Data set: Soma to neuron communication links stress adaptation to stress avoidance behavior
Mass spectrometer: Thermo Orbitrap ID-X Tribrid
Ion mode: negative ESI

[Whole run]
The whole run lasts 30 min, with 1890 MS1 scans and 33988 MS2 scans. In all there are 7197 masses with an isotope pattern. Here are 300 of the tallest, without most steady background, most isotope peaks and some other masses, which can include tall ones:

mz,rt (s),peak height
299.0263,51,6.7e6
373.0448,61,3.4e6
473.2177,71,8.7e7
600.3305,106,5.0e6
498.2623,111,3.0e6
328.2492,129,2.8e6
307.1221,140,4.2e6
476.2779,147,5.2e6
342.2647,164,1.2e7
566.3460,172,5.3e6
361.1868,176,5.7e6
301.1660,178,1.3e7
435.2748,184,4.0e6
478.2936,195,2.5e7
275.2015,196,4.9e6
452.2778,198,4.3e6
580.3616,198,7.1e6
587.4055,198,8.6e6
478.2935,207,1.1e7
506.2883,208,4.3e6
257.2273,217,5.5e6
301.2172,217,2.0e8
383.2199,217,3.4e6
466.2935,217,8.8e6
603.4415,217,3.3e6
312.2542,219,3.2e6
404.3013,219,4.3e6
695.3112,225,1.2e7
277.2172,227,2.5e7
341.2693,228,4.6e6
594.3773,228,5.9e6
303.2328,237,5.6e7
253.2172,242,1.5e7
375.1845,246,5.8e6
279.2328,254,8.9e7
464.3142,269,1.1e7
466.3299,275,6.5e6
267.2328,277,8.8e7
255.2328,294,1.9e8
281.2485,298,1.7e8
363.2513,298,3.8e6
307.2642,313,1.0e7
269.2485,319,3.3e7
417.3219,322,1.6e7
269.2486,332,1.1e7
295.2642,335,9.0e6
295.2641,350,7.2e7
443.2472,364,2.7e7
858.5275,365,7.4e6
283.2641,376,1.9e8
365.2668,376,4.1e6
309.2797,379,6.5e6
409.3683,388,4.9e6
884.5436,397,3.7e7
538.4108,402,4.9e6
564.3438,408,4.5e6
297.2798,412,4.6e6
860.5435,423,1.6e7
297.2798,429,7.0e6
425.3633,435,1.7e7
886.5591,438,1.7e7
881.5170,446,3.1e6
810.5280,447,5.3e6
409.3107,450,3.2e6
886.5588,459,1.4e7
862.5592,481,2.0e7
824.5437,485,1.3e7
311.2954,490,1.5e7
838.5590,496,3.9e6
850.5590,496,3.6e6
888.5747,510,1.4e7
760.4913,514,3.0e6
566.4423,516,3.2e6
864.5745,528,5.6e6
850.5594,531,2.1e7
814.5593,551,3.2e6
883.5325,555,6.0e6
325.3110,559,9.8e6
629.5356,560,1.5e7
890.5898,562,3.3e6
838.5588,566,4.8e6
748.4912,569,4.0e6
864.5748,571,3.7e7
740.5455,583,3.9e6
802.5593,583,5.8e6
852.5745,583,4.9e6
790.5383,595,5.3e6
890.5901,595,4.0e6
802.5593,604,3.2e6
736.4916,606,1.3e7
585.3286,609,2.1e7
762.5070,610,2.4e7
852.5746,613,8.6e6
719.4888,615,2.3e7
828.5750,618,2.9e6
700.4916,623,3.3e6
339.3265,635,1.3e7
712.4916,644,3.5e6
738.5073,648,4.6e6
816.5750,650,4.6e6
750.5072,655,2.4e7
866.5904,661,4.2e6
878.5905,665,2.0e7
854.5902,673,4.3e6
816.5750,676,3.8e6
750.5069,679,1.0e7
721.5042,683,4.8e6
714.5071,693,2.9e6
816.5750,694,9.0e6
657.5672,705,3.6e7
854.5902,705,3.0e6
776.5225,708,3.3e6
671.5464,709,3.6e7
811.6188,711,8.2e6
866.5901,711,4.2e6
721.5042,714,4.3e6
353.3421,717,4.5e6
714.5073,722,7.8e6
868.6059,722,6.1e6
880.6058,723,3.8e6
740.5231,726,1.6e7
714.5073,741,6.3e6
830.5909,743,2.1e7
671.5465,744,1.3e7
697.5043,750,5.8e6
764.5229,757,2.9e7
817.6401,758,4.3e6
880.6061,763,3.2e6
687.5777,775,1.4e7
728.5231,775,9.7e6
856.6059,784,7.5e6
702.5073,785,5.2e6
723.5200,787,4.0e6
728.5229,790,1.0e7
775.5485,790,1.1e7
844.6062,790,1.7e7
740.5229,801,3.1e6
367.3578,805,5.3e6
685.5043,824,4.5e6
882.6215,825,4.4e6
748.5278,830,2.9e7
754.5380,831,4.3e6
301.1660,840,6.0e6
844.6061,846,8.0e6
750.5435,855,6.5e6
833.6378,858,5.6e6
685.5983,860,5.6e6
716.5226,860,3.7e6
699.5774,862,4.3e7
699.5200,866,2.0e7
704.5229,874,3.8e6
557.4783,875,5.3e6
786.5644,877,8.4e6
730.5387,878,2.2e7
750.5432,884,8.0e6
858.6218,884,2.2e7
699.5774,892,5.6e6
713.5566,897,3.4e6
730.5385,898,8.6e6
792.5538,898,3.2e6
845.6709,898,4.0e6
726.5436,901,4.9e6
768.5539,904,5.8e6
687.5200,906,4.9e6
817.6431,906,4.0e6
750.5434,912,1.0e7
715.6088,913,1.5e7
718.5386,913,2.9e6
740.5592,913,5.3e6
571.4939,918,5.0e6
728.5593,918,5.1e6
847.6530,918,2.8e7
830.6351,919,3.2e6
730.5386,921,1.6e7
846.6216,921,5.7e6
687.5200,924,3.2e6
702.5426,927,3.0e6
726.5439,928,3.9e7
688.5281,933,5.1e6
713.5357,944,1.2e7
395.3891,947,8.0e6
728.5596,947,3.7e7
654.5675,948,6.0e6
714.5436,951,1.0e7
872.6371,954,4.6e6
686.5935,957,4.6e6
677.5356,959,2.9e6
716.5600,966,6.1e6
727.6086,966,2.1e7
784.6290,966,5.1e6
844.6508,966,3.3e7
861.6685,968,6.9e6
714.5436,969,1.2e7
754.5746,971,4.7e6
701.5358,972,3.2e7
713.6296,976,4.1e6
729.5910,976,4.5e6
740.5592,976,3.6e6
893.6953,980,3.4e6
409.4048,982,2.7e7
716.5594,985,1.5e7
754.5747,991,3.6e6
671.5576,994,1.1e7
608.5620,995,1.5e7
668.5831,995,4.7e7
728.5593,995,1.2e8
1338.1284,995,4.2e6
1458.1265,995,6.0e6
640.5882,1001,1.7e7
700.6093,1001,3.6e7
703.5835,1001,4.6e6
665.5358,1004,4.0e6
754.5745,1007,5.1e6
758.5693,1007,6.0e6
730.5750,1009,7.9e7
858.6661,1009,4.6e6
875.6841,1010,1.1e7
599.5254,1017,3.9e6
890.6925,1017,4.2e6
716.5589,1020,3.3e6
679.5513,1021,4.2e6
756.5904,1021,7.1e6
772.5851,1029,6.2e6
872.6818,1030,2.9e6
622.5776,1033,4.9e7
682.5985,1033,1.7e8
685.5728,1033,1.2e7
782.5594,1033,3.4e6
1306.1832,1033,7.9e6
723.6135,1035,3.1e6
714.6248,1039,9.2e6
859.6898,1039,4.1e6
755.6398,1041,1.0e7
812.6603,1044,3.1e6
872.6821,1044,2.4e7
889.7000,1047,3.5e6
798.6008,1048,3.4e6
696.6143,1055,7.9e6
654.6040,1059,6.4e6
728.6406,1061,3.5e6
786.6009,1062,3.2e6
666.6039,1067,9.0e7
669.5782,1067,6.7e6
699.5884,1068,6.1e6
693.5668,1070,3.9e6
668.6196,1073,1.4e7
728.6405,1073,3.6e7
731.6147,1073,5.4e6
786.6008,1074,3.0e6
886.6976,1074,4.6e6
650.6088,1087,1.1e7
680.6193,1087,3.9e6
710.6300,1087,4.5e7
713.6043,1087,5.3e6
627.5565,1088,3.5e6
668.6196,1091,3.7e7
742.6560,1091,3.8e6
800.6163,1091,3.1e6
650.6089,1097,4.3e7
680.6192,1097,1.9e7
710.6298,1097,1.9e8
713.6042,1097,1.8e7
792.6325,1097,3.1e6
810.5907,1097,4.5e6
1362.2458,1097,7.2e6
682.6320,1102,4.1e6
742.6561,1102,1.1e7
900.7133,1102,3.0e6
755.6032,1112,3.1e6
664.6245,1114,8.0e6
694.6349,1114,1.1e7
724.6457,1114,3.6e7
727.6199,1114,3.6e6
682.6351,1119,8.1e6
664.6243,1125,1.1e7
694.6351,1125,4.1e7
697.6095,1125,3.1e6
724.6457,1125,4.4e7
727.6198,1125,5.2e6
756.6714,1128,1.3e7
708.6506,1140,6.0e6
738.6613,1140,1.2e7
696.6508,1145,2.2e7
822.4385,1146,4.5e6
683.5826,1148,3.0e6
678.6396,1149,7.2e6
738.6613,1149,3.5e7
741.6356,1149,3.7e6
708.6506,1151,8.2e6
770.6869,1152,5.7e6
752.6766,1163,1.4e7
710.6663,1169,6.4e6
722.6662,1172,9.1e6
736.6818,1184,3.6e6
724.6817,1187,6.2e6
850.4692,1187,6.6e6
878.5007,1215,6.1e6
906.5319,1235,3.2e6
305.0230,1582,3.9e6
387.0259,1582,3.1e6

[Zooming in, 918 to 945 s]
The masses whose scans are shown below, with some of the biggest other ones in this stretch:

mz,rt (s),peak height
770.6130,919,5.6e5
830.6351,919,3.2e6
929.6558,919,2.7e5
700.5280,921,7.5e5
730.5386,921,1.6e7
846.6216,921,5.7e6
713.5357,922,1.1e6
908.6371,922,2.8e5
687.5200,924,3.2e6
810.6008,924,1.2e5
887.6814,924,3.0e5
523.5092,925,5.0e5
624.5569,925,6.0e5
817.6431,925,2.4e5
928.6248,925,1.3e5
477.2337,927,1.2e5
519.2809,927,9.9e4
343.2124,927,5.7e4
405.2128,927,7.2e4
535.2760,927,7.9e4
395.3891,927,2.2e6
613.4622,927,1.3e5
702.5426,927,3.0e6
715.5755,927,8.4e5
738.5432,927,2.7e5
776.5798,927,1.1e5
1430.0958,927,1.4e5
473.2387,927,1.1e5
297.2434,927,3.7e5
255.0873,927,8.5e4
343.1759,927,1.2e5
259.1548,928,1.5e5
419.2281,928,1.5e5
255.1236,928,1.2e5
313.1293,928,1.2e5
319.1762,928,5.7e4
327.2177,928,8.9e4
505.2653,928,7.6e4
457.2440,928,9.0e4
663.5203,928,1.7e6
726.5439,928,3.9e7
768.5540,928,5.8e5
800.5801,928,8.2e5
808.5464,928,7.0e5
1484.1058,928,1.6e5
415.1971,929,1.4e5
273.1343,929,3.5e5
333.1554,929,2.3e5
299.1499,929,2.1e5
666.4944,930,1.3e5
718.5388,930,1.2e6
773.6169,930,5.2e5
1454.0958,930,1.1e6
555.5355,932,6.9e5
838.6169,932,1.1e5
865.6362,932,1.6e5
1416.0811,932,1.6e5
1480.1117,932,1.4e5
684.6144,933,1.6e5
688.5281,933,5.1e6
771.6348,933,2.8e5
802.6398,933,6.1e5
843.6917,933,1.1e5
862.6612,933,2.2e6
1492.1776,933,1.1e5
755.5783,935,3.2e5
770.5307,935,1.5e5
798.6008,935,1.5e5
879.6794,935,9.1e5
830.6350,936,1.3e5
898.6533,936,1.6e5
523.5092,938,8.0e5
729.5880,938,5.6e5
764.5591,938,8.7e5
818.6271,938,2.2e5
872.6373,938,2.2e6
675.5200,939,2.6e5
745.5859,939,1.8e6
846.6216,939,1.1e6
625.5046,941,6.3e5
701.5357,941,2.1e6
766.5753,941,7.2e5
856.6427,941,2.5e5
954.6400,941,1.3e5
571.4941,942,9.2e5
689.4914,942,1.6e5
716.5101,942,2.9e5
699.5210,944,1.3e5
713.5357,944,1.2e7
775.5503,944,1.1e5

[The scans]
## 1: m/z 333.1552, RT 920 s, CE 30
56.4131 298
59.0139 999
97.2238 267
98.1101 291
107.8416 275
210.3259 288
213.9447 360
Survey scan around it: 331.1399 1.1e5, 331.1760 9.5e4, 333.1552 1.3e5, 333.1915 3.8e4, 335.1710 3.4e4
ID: The ion is C15H25O8-. This scan alone may not settle the call. Much of the strong signal is not assigned to this ion.

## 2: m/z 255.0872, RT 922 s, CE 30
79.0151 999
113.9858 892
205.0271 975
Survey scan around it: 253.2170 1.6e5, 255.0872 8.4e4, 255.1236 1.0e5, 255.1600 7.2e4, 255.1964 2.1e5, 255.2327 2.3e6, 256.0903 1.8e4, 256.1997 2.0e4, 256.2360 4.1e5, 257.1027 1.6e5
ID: Best ion formula, uncertain: C12H15O6-. The spectrum may be mixed.

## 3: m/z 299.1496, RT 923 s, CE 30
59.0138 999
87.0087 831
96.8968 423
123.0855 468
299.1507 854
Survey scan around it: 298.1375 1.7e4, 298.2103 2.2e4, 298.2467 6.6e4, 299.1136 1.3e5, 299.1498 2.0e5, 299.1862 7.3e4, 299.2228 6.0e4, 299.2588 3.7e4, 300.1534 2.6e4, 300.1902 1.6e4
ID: The ion is C15H23O6-. This scan alone may not settle the call. Confidence 0.96. The spectrum may be mixed.
Fragment ions:
- 59.0138 C2H3O2-
- 87.0087 C3H3O3-
- 299.1507 C15H23O6- (precursor)

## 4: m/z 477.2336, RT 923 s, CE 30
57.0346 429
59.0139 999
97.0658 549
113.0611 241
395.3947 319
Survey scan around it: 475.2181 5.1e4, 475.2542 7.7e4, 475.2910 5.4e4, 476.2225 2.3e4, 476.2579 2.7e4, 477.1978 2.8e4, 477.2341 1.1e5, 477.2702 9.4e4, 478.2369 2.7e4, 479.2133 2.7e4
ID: Best ion formula, uncertain: C22H37O11-. This scan alone may not settle the call. Confidence 0.83. The spectrum may be mixed.
Fragment ions:
- 57.0346 C3H5O-
- 59.0139 C2H3O2-
- 97.0658 C6H9O-
- 113.0611 C6H9O2-

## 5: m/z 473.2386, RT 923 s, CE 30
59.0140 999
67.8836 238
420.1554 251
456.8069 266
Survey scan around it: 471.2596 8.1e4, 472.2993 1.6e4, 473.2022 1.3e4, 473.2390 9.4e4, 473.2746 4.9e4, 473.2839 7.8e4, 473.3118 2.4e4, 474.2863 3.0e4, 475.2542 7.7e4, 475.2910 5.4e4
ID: Best ion formula, uncertain: C23H37O10-. Confidence 0.64. The spectrum may be mixed.
Fragment ions:
- 59.0140 C2H3O2-

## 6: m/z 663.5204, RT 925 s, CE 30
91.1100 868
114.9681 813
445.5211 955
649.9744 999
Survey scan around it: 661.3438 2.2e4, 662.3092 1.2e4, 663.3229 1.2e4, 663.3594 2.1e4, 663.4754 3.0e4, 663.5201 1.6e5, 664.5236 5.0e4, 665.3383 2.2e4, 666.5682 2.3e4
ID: Likely inorganic or metal-containing ion. Confidence 0.65.

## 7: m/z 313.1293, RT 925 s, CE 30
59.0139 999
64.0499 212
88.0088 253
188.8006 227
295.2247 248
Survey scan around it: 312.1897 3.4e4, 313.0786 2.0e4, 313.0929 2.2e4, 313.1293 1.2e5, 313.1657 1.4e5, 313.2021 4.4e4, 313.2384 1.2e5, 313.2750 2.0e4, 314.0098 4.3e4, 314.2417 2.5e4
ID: Best ion formula, uncertain: C15H21O7-. This scan alone may not settle the call. Confidence 0.81. The spectrum may be mixed.
Fragment ions:
- 59.0139 C2H3O2-

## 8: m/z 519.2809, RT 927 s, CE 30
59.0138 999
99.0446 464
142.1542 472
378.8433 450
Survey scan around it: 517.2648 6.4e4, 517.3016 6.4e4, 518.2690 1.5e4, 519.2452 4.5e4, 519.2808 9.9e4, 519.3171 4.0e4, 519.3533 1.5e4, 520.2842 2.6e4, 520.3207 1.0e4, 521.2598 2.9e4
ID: Best ion formula, uncertain: C25H43O11-. Confidence 0.78. The spectrum may be mixed.
Fragment ions:
- 59.0138 C2H3O2-
- 99.0446 C5H7O2-

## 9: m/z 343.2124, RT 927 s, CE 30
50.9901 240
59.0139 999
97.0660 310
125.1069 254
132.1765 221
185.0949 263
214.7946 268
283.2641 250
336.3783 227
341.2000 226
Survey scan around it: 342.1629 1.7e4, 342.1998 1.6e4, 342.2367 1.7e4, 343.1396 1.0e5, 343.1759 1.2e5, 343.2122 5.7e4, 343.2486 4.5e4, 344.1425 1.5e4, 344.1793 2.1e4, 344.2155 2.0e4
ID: Best ion formula, uncertain: C18H31O6-. The spectrum may be mixed.

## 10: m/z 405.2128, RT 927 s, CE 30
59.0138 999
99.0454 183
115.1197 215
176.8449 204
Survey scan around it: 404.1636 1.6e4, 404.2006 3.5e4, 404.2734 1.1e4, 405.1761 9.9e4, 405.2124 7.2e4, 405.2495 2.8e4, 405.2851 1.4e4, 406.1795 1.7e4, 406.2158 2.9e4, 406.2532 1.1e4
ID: Best ion formula, uncertain: C19H33O9-. Confidence 0.72. The spectrum may be mixed.
Fragment ions:
- 59.0138 C2H3O2-
- 99.0454 C5H7O2-

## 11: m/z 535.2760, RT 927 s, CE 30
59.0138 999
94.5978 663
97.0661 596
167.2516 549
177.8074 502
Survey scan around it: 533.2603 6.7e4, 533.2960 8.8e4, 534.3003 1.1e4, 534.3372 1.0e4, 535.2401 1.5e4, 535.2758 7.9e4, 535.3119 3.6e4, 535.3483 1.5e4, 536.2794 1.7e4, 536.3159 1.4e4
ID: Best ion formula, uncertain: C25H43O12-. This ion alone may not settle the call. Much of the strong signal is not assigned to this ion.

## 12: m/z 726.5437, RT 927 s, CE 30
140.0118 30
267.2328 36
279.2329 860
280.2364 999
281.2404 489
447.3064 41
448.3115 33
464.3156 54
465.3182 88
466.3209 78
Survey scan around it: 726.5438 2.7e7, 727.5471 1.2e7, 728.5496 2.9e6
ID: The ion is C41H77NO7P-. Confidence 1.00. Likely class: Glycerophospholipids.
Fragment ions:
- 279.2329 C18H31O2-
- 464.3156 C23H47NO6P-

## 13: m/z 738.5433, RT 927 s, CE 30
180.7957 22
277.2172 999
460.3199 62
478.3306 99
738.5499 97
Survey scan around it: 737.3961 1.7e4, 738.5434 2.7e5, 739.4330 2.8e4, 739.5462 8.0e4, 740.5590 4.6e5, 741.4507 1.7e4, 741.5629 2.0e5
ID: Best ion formula, uncertain: C42H77NO7P-.
Fragment ions:
- 277.2172 C18H29O2-
- 460.3199 C24H47NO5P-
- 478.3306 C24H49NO6P-
- 738.5499 C42H77NO7P- (precursor)

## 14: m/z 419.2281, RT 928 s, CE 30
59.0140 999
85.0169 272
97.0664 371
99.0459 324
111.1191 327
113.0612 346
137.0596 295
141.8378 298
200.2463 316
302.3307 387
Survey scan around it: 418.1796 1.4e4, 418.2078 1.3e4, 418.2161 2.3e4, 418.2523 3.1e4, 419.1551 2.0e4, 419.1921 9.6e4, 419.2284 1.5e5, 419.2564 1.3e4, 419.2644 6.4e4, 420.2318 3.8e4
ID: Best ion formula, uncertain: C20H35O9-. The spectrum may be mixed.

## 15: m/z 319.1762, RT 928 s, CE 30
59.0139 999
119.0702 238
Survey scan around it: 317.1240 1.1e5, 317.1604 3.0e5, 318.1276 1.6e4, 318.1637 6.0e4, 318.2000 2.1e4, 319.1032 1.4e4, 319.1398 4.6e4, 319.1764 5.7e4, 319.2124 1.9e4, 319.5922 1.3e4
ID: Best ion formula, uncertain: C15H27O7-. This scan alone may not settle the call. Confidence 0.89. The spectrum may be mixed.
Fragment ions:
- 59.0139 C2H3O2-

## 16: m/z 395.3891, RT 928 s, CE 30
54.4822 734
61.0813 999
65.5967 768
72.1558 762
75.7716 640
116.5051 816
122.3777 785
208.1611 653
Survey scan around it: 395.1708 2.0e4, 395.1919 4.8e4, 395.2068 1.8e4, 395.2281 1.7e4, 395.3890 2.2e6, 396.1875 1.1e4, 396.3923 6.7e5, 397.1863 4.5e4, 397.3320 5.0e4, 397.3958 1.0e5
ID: Best ion formula, uncertain: C26H51O2-. This scan alone may not settle the call. Much of the strong signal is not assigned to this ion.

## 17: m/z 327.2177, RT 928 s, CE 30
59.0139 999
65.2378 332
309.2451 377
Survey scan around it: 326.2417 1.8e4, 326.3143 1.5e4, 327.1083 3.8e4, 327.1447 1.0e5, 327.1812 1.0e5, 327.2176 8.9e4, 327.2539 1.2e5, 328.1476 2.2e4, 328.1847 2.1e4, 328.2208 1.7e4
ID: Best ion formula, uncertain: C18H31O5-. This ion alone may not settle the call. Confidence 0.88. The spectrum may be mixed.
Fragment ions:
- 59.0139 C2H3O2-

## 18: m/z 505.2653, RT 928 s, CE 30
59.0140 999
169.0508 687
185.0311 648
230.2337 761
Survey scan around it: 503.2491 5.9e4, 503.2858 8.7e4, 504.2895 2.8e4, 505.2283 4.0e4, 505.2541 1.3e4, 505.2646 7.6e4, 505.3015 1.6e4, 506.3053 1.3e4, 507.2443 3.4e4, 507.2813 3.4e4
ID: Best ion formula, uncertain: C24H41O11-. This ion alone may not settle the call. Confidence 0.61.
Fragment ions:
- 59.0140 C2H3O2-
- 169.0508 C8H9O4-
- 185.0311 C4H9O8-

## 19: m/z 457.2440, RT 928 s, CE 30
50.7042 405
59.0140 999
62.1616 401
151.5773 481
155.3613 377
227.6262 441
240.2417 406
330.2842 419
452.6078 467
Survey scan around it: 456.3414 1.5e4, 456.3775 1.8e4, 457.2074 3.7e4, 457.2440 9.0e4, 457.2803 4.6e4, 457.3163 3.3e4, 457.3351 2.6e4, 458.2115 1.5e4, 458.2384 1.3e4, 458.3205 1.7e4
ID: Best ion formula, uncertain: C23H37O9-. This scan alone may not settle the call. Much of the strong signal is not assigned to this ion. The spectrum may be mixed.

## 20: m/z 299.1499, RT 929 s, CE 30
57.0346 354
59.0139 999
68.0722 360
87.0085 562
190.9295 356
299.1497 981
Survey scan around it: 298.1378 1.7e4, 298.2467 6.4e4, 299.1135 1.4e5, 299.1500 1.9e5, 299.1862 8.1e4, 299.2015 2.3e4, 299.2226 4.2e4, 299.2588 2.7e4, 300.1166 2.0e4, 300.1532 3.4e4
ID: The ion is C15H23O6-. This scan alone may not settle the call. Confidence 0.96. The spectrum may be mixed.
Fragment ions:
- 57.0346 C3H5O-
- 59.0139 C2H3O2-
- 87.0085 C3H3O3-
- 299.1497 C15H23O6- (precursor)

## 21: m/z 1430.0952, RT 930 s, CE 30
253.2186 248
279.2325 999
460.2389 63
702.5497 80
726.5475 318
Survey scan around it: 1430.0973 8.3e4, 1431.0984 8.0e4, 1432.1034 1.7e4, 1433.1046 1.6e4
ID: Best ion formula, uncertain: C80H155N2O14P2-.
Fragment ions:
- 279.2325 C18H31O2-

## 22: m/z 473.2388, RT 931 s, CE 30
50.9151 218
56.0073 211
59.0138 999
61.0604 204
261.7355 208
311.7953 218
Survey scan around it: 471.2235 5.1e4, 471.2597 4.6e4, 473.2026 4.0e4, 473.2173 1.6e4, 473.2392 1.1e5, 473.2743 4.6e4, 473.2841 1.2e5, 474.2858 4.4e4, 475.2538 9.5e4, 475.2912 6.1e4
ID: Best ion formula, uncertain: C23H37O10-. This scan alone may not settle the call. The spectrum may be mixed.

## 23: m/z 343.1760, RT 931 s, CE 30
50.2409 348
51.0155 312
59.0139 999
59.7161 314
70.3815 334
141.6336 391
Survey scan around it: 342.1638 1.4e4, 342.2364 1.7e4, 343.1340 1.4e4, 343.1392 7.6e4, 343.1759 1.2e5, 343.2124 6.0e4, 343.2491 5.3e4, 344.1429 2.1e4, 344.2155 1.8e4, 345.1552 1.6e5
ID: The ion is C17H27O7-. This scan alone may not settle the call. Much of the strong signal is not assigned to this ion. The spectrum may be mixed.

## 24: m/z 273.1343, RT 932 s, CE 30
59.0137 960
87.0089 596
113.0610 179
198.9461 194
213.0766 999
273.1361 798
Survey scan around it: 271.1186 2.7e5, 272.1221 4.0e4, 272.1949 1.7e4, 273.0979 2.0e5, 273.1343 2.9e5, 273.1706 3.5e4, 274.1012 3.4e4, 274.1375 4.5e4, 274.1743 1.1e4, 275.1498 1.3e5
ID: Ranked ion formulas (unconfirmed): C13H21O6-, score 0.89. If right, neutral C13H22O6, [M-H]-. Assuming C13H21O6-: assigned ions: 213.0766 C10H13O5-, 113.0610 C6H9O2-, 87.0089 C3H3O3-, 59.0137 C2H3O2-.

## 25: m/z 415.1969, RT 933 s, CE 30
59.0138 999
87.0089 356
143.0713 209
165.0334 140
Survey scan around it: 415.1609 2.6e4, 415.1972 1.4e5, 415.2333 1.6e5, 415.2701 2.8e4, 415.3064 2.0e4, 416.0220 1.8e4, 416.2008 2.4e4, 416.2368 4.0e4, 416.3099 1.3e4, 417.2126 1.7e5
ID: Best ion formula, uncertain: C20H31O9-. Confidence 0.71. The spectrum may be mixed.
Fragment ions:
- 59.0138 C2H3O2-
- 87.0089 C3H3O3-
- 143.0713 C7H11O3-

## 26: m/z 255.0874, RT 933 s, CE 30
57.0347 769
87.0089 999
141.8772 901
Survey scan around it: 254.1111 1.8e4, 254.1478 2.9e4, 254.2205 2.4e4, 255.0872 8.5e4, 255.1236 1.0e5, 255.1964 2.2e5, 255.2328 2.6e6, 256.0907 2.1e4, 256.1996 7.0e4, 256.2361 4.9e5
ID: Best ion formula, uncertain: C12H15O6-. Confidence 0.64. The spectrum may be mixed.
Fragment ions:
- 57.0347 C3H5O-
- 87.0089 C3H3O3-

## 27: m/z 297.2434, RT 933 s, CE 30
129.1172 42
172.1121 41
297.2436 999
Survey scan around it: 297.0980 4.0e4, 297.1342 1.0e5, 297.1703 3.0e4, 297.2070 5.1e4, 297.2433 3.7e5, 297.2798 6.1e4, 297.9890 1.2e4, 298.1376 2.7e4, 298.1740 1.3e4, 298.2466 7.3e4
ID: Best ion formula, uncertain: C18H33O3-. This scan alone may not settle the call.

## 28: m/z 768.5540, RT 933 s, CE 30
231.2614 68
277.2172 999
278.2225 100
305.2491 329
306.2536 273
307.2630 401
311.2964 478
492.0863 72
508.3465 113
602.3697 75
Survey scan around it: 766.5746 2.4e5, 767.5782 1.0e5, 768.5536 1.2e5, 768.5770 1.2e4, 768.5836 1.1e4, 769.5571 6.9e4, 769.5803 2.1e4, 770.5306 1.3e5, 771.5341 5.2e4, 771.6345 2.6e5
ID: Ion C43H79NO8P-, likely [M-H]- of C43H80NO8P; structure open. Confidence 0.98. Likely class: Glycerophospholipids.
Fragment ions:
- 277.2172 C18H29O2-
- 305.2491 C20H33O2-
- 311.2964 C20H39O2-

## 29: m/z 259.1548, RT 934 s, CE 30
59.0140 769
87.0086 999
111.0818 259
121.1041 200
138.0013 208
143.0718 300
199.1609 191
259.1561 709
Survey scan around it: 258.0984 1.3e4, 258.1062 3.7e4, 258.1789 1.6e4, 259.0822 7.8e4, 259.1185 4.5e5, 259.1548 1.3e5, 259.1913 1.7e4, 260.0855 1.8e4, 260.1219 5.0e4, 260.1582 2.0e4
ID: The ion is C13H23O5-. Confidence 1.00.
Fragment ions:
- 59.0140 C2H3O2-
- 87.0086 C3H3O3-
- 111.0818 C7H11O-
- 143.0718 C7H11O3-
- 259.1561 C13H23O5- (precursor)

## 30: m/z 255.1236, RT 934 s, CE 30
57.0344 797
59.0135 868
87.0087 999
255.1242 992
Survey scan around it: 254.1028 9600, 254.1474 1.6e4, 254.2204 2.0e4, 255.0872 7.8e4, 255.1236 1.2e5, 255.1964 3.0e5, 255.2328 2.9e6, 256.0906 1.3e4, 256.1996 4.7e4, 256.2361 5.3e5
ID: The ion is C13H19O5-. Confidence 1.00.
Fragment ions:
- 57.0344 C3H5O-
- 59.0135 C2H3O2-
- 87.0087 C3H3O3-
- 255.1242 C13H19O5- (precursor)

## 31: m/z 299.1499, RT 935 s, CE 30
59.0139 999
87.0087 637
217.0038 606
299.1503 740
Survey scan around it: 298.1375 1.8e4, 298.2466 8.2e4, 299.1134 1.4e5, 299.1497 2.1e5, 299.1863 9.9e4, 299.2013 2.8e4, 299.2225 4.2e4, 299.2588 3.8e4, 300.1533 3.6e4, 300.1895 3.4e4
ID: The ion is C15H23O6-. This scan alone may not settle the call. Confidence 0.96. The spectrum may be mixed.
Fragment ions:
- 59.0139 C2H3O2-
- 87.0087 C3H3O3-
- 299.1503 C15H23O6- (precursor)

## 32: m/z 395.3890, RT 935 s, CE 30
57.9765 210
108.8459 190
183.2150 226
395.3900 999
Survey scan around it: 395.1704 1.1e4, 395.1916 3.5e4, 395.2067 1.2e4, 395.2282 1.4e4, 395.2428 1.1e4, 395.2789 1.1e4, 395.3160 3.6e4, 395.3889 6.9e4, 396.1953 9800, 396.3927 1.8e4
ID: Best ion formula, uncertain: C26H51O2-. The spectrum may be mixed.

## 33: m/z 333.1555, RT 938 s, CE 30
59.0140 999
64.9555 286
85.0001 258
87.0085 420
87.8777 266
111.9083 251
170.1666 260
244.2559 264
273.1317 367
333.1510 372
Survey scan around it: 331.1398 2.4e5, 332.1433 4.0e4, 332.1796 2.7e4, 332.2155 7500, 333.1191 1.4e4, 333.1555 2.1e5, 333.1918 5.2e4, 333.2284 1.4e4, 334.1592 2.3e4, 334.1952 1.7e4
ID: The ion is C15H25O8-. This scan alone may not settle the call.

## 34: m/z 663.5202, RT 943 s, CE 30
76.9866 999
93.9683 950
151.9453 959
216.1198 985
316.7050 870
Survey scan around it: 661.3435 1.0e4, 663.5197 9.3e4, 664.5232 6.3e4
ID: Likely inorganic or metal-containing ion. Confidence 0.65.

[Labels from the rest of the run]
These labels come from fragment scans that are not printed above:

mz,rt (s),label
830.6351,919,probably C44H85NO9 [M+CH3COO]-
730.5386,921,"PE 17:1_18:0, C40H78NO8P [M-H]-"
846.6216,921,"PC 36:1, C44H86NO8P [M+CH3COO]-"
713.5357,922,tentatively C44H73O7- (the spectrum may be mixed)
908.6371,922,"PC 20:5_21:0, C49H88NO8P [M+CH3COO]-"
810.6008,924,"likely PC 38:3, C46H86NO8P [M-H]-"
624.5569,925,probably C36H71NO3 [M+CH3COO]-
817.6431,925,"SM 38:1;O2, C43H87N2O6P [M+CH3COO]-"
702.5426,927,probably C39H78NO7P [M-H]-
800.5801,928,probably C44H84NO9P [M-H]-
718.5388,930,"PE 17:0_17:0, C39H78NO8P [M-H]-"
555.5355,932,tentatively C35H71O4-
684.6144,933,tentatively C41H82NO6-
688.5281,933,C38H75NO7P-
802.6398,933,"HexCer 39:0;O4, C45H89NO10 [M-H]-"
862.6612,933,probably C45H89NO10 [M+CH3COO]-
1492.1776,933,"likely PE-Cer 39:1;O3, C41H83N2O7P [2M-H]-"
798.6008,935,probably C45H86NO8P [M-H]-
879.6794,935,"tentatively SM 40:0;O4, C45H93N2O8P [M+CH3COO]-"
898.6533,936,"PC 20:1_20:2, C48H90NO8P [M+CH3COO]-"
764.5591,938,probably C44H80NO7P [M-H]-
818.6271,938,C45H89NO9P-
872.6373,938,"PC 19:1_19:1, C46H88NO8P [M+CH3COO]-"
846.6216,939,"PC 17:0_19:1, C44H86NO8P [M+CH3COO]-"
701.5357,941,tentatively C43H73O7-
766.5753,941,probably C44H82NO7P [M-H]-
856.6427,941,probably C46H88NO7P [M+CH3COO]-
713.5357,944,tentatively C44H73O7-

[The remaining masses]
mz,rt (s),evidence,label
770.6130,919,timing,probably [M-H]- of the molecule that gives 830.6351 (C44H85NO9)
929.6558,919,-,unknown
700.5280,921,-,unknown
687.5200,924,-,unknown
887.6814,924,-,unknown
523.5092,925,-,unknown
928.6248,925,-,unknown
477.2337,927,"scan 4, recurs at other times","tentatively C22H37O11- (the spectrum may be mixed) (perhaps background, or a peak's tail)"
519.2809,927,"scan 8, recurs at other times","tentatively C25H43O11- (the spectrum may be mixed) (perhaps background, or a peak's tail)"
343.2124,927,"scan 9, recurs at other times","tentatively C18H31O6- (the spectrum may be mixed) (perhaps background, or a peak's tail)"
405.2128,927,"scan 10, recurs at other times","tentatively C19H33O9- (the spectrum may be mixed) (perhaps background, or a peak's tail)"
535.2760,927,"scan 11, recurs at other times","tentatively C25H43O12- (the spectrum may be mixed) (perhaps background, or a peak's tail)"
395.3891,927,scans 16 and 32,tentatively C26H51O2- (the spectrum may be mixed)
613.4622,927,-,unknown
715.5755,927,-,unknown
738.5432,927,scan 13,tentatively C42H77NO7P-
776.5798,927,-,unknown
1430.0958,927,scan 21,tentatively C80H155N2O14P2-
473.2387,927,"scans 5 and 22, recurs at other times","tentatively C23H37O10- (the spectrum may be mixed) (perhaps background, or a peak's tail)"
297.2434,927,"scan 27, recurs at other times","tentatively C18H33O3- (perhaps background, or a peak's tail)"
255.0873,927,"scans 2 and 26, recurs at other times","tentatively C12H15O6- (the spectrum may be mixed) (perhaps background, or a peak's tail)"
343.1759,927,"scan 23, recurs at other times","probably C17H27O7- (the spectrum may be mixed) (perhaps background, or a peak's tail)"
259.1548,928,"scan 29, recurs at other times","C13H23O5- (perhaps background, or a peak's tail)"
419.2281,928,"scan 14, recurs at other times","tentatively C20H35O9- (the spectrum may be mixed) (perhaps background, or a peak's tail)"
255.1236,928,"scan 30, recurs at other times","C13H19O5- (perhaps background, or a peak's tail)"
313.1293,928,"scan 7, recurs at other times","tentatively C15H21O7- (the spectrum may be mixed) (perhaps background, or a peak's tail)"
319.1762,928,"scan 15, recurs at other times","tentatively C15H27O7- (the spectrum may be mixed) (perhaps background, or a peak's tail)"
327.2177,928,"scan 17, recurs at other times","tentatively C18H31O5- (the spectrum may be mixed) (perhaps background, or a peak's tail)"
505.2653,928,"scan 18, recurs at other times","tentatively C24H41O11- (perhaps background, or a peak's tail)"
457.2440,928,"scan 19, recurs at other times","tentatively C23H37O9- (the spectrum may be mixed) (perhaps background, or a peak's tail)"
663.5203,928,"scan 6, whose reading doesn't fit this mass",unknown
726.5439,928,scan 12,"C41H77NO7P-, which with 808.5464 and 1454.0958 fits [M-H]- of C41H78NO7P"
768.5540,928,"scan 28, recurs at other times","probably C43H80NO8P [M-H]- (perhaps background, or a peak's tail)"
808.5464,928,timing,probably [M-H+CH3COONa]- of the molecule that gives 726.5439 (C41H78NO7P)
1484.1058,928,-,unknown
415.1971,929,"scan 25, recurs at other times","tentatively C20H31O9- (the spectrum may be mixed) (perhaps background, or a peak's tail)"
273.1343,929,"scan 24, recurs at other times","unknown (perhaps background, or a peak's tail)"
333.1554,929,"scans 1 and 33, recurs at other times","probably C15H25O8- (the spectrum may be mixed) (perhaps background, or a peak's tail)"
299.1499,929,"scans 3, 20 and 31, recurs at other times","probably C15H23O6- (the spectrum may be mixed) (perhaps background, or a peak's tail)"
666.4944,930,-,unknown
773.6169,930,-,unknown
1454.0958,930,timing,probably [2M-H]- of the molecule that gives 726.5439 (C41H78NO7P)
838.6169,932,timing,probably [M+Cl]- of the molecule that gives 802.6398 (HexCer 39:0;O4)
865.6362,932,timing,probably [M+NO3]- of the molecule that gives 802.6398 (HexCer 39:0;O4)
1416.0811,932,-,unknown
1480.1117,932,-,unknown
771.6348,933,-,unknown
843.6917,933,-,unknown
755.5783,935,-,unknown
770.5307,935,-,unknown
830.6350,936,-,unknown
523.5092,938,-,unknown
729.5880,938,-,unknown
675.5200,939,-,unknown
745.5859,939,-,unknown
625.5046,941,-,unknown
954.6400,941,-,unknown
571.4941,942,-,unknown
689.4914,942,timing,probably [M+Cl]- of the molecule that gives 713.5357 (tentatively C42H70O5)
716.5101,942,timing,probably [M+NO3]- of the molecule that gives 713.5357 (tentatively C42H70O5)
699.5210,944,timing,probably [M+HCOO]- of the molecule that gives 713.5357 (tentatively C42H70O5)
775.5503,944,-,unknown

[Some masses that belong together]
- At 919 s, 2 masses probably come from one molecule, C44H85NO9: 830.6351 [M+CH3COO]- and 770.6130 [M-H]-.
- At 928 s, 3 masses probably come from one molecule, C41H78NO7P: 726.5439 [M-H]-, 808.5464 [M-H+CH3COONa]- and 1454.0958 [2M-H]-.
- At 933 s, 3 masses probably come from one molecule, HexCer 39:0;O4 (C45H89NO10): 802.6398 [M-H]-, 838.6169 [M+Cl]- and 865.6362 [M+NO3]-.
- At 944 s, 4 masses probably come from one molecule, C42H70O5: 713.5357 [M+CH3COO]-, 699.5210 [M+HCOO]-, 689.4914 [M+Cl]- and 716.5101 [M+NO3]-.